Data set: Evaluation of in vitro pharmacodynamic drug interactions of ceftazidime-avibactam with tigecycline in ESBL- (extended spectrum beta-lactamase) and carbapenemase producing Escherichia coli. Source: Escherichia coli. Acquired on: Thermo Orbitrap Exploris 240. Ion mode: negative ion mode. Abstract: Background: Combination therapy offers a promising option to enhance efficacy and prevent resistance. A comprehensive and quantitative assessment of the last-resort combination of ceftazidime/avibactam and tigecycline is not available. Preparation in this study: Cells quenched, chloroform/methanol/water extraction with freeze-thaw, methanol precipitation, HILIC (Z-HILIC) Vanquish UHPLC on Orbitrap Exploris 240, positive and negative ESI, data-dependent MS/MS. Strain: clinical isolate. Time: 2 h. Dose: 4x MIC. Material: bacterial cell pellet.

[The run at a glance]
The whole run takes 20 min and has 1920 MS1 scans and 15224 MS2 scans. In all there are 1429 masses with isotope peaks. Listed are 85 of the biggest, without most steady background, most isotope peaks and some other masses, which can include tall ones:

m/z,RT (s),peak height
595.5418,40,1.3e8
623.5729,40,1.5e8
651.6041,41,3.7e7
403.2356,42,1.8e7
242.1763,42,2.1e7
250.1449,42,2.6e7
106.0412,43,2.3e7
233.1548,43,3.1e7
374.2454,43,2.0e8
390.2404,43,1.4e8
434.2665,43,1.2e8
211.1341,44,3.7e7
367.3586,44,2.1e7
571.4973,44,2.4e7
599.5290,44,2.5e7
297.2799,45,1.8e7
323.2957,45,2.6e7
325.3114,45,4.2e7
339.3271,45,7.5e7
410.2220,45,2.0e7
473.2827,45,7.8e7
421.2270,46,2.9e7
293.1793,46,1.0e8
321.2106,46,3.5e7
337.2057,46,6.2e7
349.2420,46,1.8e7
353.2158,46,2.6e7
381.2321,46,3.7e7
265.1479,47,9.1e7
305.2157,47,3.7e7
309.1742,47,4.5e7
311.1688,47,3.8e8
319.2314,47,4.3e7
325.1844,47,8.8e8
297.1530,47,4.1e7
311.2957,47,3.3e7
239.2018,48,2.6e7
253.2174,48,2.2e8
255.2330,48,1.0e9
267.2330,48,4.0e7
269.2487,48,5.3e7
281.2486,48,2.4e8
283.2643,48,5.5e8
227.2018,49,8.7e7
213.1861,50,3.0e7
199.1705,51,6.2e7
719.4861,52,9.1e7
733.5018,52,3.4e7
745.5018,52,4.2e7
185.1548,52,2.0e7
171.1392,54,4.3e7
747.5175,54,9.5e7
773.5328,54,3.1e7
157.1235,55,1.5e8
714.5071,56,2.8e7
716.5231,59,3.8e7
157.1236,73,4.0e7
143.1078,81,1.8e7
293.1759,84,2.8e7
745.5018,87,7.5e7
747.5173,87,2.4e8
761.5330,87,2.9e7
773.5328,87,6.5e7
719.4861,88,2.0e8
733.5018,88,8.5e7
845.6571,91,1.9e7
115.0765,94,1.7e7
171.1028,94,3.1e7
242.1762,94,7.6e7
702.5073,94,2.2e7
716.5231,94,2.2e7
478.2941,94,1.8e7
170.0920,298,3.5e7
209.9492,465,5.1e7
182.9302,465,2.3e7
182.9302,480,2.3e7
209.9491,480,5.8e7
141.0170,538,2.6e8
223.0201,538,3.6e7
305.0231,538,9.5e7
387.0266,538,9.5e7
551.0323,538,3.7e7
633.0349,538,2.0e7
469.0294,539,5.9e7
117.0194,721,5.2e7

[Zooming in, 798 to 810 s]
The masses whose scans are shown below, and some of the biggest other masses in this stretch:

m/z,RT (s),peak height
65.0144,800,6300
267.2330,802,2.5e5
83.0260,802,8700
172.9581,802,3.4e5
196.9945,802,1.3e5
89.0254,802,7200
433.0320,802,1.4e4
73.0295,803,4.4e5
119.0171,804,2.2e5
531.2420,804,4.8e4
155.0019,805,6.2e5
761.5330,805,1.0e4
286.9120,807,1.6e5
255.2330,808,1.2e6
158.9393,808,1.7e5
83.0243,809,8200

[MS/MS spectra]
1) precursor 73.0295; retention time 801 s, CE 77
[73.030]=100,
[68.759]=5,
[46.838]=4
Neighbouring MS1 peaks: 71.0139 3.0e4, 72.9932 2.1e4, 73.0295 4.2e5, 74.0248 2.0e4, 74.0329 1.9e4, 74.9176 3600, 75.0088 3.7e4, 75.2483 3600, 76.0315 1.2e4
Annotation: Best ion formula, uncertain: C3H5O2-. A better scan would help confirm this.

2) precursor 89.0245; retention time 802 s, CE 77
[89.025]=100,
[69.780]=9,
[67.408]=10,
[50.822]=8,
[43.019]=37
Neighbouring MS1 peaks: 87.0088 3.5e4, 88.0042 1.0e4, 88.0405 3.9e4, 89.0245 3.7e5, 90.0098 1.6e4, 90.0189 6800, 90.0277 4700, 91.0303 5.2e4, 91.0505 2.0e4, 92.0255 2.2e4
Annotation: Composition C3H5O3-; not identified further. A better scan would help confirm this. Estimated probability 0.98.
Annotated peaks: m/z 43.019 C2H3O- (CH2O2 lost) | m/z 89.025 C3H5O3- (precursor)

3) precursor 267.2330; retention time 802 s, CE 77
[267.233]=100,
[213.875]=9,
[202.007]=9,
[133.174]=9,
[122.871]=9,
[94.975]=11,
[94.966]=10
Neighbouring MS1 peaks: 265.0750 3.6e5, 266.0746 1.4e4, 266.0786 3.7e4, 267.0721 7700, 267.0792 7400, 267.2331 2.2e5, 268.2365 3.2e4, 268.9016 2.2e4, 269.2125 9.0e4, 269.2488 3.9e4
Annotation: Best ion formula, uncertain: C17H31O2-.

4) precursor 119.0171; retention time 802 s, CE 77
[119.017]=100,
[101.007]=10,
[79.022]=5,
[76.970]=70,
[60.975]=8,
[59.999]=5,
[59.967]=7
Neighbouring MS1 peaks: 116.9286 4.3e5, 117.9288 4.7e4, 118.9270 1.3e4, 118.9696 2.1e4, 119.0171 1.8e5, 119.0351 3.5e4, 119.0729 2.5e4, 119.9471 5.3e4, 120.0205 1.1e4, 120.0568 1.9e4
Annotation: Best ion formula, uncertain: C4H7O2S-. Estimated probability 0.51.
Annotated peaks: m/z 60.975 CHOS- (C3H6O lost) | m/z 76.970 CHO2S- (C3H6 lost) | m/z 101.007 C4H5OS- (H2O lost) | m/z 119.017 C4H7O2S- (precursor)

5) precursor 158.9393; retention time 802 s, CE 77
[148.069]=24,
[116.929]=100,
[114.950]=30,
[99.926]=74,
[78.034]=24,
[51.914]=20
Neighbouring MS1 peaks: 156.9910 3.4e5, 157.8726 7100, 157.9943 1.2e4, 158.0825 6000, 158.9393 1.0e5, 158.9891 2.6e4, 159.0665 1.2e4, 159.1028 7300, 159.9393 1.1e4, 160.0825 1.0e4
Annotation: Reads as metal adduct ion. Estimated probability 0.82.

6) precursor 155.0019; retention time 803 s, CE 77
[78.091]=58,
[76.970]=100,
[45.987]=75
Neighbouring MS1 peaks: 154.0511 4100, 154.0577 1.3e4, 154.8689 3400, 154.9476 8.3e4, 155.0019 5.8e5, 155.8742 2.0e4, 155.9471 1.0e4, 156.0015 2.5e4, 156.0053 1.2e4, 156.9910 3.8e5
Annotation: Best ion formula, uncertain: C3H7O5S-.

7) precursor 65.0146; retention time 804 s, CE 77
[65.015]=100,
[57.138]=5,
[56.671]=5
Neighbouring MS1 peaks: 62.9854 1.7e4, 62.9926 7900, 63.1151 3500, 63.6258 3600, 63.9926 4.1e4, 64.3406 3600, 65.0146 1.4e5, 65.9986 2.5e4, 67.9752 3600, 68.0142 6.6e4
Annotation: Best ion formula, uncertain: C3HN2-. A better scan would help confirm this.

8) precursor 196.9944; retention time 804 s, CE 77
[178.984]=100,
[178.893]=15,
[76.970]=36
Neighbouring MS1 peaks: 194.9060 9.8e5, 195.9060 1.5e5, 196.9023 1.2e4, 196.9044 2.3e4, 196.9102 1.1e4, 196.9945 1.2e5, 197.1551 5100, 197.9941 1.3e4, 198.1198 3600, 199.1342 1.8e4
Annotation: Reads as inorganic or metal-containing ion. A better scan would help confirm this. Estimated probability 0.78.

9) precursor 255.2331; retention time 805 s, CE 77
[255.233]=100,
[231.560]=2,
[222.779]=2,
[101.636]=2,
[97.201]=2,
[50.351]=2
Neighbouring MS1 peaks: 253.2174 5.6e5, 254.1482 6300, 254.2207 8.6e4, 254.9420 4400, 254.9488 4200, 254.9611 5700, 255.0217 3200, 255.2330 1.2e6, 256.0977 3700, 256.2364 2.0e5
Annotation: Composition C16H31O2-; not identified further. A better scan would help confirm this.

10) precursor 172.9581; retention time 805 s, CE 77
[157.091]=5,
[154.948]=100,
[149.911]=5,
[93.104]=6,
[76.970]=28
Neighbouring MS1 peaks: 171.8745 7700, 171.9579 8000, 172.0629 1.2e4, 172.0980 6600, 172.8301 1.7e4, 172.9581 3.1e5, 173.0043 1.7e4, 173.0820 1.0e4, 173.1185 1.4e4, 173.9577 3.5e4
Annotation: Best ion formula, uncertain: C2H5O5S2-. Estimated probability 0.52.
Annotated peaks: m/z 76.970 CHO2S- (CH4O3S lost) | m/z 154.948 C2H3O4S2- (H2O lost)

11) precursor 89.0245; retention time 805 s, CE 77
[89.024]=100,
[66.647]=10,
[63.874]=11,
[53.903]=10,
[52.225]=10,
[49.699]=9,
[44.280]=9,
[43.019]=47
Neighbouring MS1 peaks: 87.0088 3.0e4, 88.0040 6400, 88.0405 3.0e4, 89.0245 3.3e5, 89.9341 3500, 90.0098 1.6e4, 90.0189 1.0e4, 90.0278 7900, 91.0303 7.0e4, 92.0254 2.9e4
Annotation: Composition C3H5O3-; not identified further. A better scan would help confirm this.

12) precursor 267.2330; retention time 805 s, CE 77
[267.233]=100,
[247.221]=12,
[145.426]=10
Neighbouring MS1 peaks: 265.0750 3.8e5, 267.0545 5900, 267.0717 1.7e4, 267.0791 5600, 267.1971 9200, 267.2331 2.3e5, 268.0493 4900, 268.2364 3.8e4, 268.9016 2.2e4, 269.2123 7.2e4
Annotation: Best ion formula, uncertain: C17H31O2-. A better scan would help confirm this.

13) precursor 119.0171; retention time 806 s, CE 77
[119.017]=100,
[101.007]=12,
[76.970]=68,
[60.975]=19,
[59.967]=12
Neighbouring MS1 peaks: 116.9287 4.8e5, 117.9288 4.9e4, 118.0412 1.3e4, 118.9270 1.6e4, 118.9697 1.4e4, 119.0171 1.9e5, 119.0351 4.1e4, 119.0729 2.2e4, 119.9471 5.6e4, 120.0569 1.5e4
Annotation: Best ion formula, uncertain: C4H7O2S-. Estimated probability 0.51.
Annotated peaks: m/z 60.975 CHOS- (C3H6O lost) | m/z 76.970 CHO2S- (C3H6 lost) | m/z 101.007 C4H5OS- (H2O lost) | m/z 119.017 C4H7O2S- (precursor)

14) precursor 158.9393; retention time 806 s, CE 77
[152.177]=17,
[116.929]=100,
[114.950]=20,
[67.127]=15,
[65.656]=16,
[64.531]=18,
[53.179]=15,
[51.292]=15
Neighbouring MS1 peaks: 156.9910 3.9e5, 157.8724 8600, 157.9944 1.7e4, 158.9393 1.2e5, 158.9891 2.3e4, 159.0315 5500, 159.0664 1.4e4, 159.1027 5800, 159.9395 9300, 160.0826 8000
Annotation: Reads as metal adduct ion. A better scan would help confirm this. Estimated probability 0.80.

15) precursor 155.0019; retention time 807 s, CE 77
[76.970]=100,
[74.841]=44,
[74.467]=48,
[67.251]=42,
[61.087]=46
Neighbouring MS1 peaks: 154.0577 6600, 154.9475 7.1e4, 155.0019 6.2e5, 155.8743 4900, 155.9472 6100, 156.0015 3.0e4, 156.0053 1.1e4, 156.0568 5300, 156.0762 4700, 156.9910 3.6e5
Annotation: Composition C3H7O5S-; not identified further. A better scan would help confirm this.

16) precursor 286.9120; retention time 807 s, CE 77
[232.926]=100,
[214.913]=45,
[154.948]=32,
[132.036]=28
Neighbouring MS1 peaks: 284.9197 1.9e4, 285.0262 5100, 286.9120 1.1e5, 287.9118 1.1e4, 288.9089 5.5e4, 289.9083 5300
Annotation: Reads as inorganic or metal-containing ion. Estimated probability 0.65.

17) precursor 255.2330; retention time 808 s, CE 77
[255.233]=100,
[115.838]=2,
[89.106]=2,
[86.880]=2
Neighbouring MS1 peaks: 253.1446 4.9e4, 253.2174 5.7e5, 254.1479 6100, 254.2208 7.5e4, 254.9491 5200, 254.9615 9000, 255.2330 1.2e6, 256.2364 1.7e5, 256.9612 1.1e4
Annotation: Composition C16H31O2-; not identified further. May be an in-source fragment.

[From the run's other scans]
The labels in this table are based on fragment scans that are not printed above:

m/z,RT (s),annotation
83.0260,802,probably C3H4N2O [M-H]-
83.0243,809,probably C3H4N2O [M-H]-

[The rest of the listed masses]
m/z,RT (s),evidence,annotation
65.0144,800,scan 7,tentatively C3HN2-
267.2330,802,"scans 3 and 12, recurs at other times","tentatively C17H31O2- (perhaps background, or a peak's tail)"
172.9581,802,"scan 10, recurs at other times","tentatively C2H5O5S2- (perhaps background, or a peak's tail)"
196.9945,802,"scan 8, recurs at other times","probably an inorganic or metal-containing ion (perhaps background, or a peak's tail)"
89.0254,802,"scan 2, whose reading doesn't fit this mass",unknown
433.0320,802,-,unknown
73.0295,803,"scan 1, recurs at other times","tentatively C3H5O2- (perhaps background, or a peak's tail)"
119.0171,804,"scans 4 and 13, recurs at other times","tentatively C4H7O2S- (perhaps background, or a peak's tail)"
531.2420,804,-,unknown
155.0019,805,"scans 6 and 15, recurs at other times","tentatively C3H7O5S- (perhaps background, or a peak's tail)"
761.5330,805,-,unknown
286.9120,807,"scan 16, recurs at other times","probably an inorganic or metal-containing ion (perhaps background, or a peak's tail)"
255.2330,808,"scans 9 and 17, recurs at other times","probably C16H31O2- (perhaps background, or a peak's tail)"
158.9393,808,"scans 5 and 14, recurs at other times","probably a metal adduct ion (perhaps background, or a peak's tail)"